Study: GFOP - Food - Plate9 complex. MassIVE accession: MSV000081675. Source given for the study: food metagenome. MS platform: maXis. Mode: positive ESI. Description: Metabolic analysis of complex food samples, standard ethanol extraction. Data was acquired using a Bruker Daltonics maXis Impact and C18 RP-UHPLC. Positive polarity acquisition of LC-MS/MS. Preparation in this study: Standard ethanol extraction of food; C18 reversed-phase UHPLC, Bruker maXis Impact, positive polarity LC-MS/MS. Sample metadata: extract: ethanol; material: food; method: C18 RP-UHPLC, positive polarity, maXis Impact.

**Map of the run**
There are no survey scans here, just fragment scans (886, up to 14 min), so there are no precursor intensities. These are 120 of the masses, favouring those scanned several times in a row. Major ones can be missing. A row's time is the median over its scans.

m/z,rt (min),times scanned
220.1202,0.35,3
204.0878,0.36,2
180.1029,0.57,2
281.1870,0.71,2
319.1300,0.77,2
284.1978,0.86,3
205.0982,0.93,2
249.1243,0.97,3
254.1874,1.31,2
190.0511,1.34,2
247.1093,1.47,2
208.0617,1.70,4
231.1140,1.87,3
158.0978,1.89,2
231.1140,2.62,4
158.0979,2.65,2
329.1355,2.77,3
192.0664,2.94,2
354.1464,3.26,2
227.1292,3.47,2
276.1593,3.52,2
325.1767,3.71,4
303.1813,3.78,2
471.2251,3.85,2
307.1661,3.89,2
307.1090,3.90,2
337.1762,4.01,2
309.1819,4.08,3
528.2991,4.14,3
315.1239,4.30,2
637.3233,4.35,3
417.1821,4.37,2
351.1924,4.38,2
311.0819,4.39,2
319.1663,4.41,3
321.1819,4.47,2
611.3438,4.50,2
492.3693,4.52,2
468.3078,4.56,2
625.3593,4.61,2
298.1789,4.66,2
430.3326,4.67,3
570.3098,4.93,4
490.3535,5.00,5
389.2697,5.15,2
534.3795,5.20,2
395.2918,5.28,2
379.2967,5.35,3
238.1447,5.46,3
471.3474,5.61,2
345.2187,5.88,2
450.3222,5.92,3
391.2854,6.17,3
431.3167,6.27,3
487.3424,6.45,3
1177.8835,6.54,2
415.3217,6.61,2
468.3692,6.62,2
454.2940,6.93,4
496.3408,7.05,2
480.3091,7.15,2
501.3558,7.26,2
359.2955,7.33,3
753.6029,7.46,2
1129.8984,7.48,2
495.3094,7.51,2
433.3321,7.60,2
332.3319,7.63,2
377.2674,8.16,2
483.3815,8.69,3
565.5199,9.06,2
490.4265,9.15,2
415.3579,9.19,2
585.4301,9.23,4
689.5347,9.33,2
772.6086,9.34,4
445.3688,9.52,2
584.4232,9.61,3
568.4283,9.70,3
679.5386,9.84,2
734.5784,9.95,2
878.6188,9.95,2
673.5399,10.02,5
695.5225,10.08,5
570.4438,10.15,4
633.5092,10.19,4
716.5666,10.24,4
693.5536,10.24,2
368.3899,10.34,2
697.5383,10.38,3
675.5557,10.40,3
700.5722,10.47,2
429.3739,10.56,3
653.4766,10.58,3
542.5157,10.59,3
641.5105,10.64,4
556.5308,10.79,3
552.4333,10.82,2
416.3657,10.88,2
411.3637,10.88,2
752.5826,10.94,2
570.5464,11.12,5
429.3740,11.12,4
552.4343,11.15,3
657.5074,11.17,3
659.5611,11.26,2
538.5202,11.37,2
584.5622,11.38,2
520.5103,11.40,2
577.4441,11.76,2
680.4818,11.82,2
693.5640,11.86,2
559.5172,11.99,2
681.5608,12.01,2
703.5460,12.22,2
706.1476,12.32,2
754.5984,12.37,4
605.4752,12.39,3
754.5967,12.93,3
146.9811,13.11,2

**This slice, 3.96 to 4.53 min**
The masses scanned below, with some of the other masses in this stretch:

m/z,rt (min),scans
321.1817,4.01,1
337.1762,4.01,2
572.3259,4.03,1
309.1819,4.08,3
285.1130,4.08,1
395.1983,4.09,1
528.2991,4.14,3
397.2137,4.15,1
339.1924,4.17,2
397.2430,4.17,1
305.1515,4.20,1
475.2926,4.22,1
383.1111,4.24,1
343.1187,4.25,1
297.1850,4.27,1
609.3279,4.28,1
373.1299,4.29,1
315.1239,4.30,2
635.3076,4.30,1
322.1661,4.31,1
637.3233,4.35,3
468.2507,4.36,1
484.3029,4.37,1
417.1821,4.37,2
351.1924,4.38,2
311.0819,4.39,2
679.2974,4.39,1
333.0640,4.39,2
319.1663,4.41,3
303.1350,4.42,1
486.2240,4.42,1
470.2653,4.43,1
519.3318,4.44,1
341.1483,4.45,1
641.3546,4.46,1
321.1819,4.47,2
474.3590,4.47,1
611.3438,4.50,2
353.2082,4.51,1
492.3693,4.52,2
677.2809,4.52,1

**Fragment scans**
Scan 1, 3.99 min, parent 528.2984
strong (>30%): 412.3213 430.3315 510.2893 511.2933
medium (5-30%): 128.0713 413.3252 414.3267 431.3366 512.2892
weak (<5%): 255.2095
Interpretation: Likely formula C27H45NO7S ([M+H]+, ion C27H46NO7S+). Likely class: Steroids and steroid derivatives.

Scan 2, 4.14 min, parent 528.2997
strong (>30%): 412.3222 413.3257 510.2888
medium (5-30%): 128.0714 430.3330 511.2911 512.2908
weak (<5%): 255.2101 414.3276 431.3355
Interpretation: Likely formula C27H45NO7S ([M+H]+, ion C27H46NO7S+). Likely class: Steroids and steroid derivatives.

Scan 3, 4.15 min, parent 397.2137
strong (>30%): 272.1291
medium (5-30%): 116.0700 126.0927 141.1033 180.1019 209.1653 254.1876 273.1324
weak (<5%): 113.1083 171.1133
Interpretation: By mass alone: 141.1033 C7H13N2O+, 126.0927 C7H12NO+.

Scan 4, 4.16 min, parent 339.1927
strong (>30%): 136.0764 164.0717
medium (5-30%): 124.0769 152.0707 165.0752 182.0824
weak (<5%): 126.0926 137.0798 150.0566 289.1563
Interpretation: Ranked ion formulas (unconfirmed): C17H27N2O5+ 0.70. By mass alone: 124.0769 C7H10NO+.

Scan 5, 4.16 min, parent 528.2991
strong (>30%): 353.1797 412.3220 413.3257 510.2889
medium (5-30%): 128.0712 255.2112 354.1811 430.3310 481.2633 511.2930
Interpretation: Likely formula C27H45NO7S ([M+H]+, ion C27H46NO7S+).

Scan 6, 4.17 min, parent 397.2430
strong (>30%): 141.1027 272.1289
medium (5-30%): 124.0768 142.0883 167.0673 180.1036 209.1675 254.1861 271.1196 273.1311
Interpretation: By mass alone: 124.0768 C7H10NO+.

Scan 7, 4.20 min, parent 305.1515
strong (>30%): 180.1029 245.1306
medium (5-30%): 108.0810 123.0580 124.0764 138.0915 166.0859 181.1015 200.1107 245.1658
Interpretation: Likely formula C16H20N2O4 ([M+H]+, ion C16H21N2O4+).

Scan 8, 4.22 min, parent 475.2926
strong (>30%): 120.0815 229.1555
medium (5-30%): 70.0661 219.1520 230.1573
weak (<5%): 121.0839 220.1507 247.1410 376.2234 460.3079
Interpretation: Likely formula C25H38N4O5 ([M+H]+, ion C25H39N4O5+).
Chance of each structure for C25H38N4O5 [M+H]+: CCC(C)C(NC(=O)C1CCCN1C(=O)C(Cc1ccccc1)NC(=O)C(N)C(C)C)C(=O)O (in silico): 0.12; CC(C)CC(NC(=O)C1CCCN1C(=O)C(Cc1ccccc1)NC(=O)C(N)C(C)C)C(=O)O (in silico): 0.05; other: 0.83

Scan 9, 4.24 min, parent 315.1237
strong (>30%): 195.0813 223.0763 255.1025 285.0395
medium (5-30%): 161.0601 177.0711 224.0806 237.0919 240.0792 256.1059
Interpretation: Likely formula C18H18O5 ([M+H]+, ion C18H19O5+).

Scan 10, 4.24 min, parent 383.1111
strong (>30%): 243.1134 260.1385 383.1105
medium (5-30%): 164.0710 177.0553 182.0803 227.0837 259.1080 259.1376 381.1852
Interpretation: The ion is C19H20NaO7+. This ion alone may not settle the call.

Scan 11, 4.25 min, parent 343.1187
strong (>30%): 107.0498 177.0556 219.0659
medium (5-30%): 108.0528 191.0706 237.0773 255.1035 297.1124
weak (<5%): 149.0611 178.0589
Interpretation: Likely formula C19H18O6 ([M+H]+, ion C19H19O6+).

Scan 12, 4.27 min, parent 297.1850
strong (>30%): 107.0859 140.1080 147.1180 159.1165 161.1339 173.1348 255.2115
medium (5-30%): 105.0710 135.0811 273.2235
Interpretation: Best ion formula, uncertain: C20H25O2+.
Chance of each structure for C20H24O2 [M+H]+: Exemestane, C=C1CC2C(CCC3(C)C(=O)CCC23)C2(C)C=CC(=O)C=C12: 0.31; other: 0.69

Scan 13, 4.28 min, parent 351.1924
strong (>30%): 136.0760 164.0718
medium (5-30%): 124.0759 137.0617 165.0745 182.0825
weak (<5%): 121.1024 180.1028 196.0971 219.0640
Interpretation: Ranked ion formulas (unconfirmed): C18H27N2O5+ 0.45.

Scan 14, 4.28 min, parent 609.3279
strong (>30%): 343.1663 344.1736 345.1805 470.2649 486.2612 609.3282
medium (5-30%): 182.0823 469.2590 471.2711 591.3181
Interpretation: Best ion formula, uncertain: C33H45N4O7+.

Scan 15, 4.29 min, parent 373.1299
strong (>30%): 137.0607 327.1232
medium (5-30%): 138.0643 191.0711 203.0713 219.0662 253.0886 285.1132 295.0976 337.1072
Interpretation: Likely formula C20H20O7 ([M+H]+, ion C20H21O7+).

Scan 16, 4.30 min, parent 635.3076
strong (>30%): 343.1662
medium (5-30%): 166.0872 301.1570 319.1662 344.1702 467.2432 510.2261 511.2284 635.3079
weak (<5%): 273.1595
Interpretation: Best ion formula, uncertain: C34H43N4O8+.

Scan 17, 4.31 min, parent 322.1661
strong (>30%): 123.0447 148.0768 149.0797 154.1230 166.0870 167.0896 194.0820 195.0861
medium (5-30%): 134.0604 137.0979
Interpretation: Likely formula C17H23NO5 ([M+H]+, ion C17H24NO5+).

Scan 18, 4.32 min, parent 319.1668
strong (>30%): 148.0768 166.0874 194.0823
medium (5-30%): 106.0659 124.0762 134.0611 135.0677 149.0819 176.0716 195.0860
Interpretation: Likely formula C17H22N2O4 ([M+H]+, ion C17H23N2O4+).

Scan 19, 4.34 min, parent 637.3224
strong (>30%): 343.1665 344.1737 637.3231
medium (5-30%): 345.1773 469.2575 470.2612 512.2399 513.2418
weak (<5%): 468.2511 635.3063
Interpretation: Ranked ion formulas (unconfirmed): C28H49N2O14+ 0.09.

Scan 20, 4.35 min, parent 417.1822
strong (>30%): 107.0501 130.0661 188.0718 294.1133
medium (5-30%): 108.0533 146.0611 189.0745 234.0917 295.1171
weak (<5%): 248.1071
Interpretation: Likely formula C25H24N2O4 ([M+H]+, ion C25H25N2O4+).

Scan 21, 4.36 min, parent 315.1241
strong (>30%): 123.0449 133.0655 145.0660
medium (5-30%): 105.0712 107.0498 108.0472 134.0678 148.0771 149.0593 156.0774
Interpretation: Likely formula C18H18O5 ([M+H]+, ion C18H19O5+). Likely class: Furanoid lignans.
Chance of each structure for C18H18O5 [M+H]+: 5-Hydroxyenterolactone, O=C1OCC(Cc2cccc(O)c2)C1Cc1cc(O)cc(O)c1: 0.26; 4'-Hydroxyenterolactone, O=C1OCC(Cc2ccc(O)c(O)c2)C1Cc1cccc(O)c1: 0.10; 4-Hydroxyenterolactone, O=C1OCC(Cc2cccc(O)c2)C1Cc1ccc(O)c(O)c1: 0.08; 6'-Hydroxyenterolactone, O=C1OCC(Cc2cc(O)ccc2O)C1Cc1cccc(O)c1: 0.04; 6-Hydroxyenterolactone, O=C1OCC(Cc2cccc(O)c2)C1Cc1cc(O)ccc1O: 0.04; other: 0.48

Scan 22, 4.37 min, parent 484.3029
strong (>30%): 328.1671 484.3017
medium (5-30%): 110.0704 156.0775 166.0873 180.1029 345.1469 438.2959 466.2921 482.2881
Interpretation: Losses from the precursor: H2O to 466.2921. By mass alone: 156.0775 C6H10N3O2+.

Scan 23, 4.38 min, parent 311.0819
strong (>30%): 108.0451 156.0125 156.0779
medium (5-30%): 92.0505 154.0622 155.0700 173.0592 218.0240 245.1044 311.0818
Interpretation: [M+H]+ of C12H14N4O4S, probably Sulfadimethoxine, COc1cc(NS(=O)(=O)c2ccc(N)cc2)nc(OC)n1. Likely class: Benzene and substituted derivatives.
Chance of each structure for C12H14N4O4S [M+H]+: Sulfadimethoxine, COc1cc(NS(=O)(=O)c2ccc(N)cc2)nc(OC)n1: 0.79; sulphamoprine, COc1cc(OC)nc(NS(=O)(=O)c2ccc(N)cc2)n1: 0.09; Sulfadoxine, COc1ncnc(NS(=O)(=O)c2ccc(N)cc2)c1OC: 0.05; other: 0.07

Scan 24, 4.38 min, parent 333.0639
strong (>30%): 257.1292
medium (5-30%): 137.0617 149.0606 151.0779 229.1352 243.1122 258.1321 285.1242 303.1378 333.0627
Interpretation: Appears at about the same time as scan 23, and together they fit one molecule, C12H14N4O4S, as [M+H]+ there and [M+Na]+ here. So this ion is probably C12H14N4NaO4S+.

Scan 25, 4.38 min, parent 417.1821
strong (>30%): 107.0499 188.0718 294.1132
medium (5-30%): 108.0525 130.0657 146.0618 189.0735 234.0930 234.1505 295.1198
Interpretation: Likely formula C25H24N2O4 ([M+H]+, ion C25H25N2O4+).

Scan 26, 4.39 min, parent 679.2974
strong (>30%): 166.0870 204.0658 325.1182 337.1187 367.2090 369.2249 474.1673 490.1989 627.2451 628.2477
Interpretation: Likely formula C35H42N4O10 ([M+H]+, ion C35H43N4O10+). Likely class: Tetrapyrroles and derivatives.
Chance of each structure for C35H42N4O10 [M+H]+: Hv-NCC-1, COC(=O)C1C(=O)c2c([nH]c(Cc3[nH]c(C=O)c(C)c3CCO)c2C)C1c1[nH]c(CC2NC(=O)C(C(O)CO)=C2C)c(C)c1CCC(=O)O: 0.50; other: 0.50

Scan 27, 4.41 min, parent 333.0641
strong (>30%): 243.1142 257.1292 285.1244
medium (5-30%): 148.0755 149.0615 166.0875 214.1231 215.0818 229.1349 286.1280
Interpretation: Appears at about the same time as scan 23, and together they fit one molecule, C12H14N4O4S, as [M+H]+ there and [M+Na]+ here. The ion is then C12H14N4NaO4S+.

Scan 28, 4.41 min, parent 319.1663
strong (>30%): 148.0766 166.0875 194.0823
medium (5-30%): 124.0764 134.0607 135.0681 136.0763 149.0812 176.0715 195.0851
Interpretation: The ion is C17H23N2O4+.

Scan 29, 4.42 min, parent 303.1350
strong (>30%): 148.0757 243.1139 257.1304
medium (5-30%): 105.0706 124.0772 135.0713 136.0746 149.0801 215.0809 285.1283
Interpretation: Best ion formula, uncertain: C16H19N2O4+.

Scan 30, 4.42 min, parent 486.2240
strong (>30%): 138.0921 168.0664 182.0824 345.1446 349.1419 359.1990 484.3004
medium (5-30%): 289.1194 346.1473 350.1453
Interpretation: Unassigned.

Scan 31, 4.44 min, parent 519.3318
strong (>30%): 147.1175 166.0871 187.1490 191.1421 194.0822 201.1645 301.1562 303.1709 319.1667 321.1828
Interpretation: By mass alone: 147.1175 C11H15+.

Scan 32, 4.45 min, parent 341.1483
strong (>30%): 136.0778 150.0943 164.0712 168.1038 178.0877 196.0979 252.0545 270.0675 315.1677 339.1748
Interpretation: Elutes with scan 18, and together they fit one molecule, C17H22N2O4, as [M+H]+ there and [M+Na]+ here. So this ion is probably C17H22N2NaO4+.

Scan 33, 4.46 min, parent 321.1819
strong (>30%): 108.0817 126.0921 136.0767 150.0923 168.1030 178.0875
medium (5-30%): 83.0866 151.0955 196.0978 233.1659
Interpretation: The ion is C17H25N2O4+.

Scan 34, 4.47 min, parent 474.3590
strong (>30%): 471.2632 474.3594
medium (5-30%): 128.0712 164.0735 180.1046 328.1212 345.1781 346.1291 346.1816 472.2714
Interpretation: Best ion formula, uncertain: C29H48NO4+.

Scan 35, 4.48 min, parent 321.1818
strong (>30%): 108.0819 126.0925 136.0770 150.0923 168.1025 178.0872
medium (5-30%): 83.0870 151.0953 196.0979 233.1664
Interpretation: The ion is C17H25N2O4+.

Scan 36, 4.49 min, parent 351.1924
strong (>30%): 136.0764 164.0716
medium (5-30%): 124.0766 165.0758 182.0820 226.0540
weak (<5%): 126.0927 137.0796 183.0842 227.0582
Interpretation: Ranked ion formulas (unconfirmed): C18H27N2O5+ 0.54. By mass alone: 124.0766 C7H10NO+.

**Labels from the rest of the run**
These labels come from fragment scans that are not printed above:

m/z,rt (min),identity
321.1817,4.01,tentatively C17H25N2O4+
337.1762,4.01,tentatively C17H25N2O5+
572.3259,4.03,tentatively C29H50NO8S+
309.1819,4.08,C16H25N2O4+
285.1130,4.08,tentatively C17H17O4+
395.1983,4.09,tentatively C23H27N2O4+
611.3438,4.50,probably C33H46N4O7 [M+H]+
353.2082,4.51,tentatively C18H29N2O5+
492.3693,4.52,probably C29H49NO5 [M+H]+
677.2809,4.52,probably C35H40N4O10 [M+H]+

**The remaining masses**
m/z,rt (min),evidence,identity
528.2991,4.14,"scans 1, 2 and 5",probably C27H45NO7S [M+H]+
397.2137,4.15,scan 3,no label
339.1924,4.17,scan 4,no label
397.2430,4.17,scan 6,no label
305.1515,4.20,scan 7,probably C16H20N2O4 [M+H]+
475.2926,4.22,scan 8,probably C25H38N4O5 [M+H]+
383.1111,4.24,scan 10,probably C19H20NaO7+
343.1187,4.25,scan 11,probably C19H18O6 [M+H]+
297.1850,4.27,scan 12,tentatively C20H25O2+
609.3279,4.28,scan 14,tentatively C33H45N4O7+
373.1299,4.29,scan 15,probably C20H20O7 [M+H]+
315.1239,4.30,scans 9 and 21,probably C18H18O5 [M+H]+
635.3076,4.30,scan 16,tentatively C34H43N4O8+
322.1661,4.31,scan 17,probably C17H23NO5 [M+H]+
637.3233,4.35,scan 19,no label
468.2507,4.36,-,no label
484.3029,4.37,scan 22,no label
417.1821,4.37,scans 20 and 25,probably C25H24N2O4 [M+H]+
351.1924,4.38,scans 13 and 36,no label
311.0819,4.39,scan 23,"likely Sulfadimethoxine, C12H14N4O4S [M+H]+, often an added standard"
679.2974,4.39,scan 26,probably C35H42N4O10 [M+H]+
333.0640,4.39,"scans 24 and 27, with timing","probably [M+Na]+ of the molecule that gives 311.0819 (likely Sulfadimethoxine), often an added standard"
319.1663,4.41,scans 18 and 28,probably C17H22N2O4 [M+H]+
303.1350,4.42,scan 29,tentatively C16H19N2O4+
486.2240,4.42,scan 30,no label
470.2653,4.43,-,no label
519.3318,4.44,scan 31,no label
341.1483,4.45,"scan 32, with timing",probably [M+Na]+ of the molecule that gives 319.1663 (C17H22N2O4)
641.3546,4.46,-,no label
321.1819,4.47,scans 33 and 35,C17H25N2O4+
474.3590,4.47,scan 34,tentatively C29H48NO4+

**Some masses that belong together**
- At 4.39 min, 2 masses probably come from one molecule, likely Sulfadimethoxine (C12H14N4O4S), often an added standard: 311.0819 [M+H]+ and 333.0640 [M+Na]+.
- At 4.41 min, 2 masses probably come from one molecule, C17H22N2O4: 319.1663 [M+H]+ and 341.1483 [M+Na]+.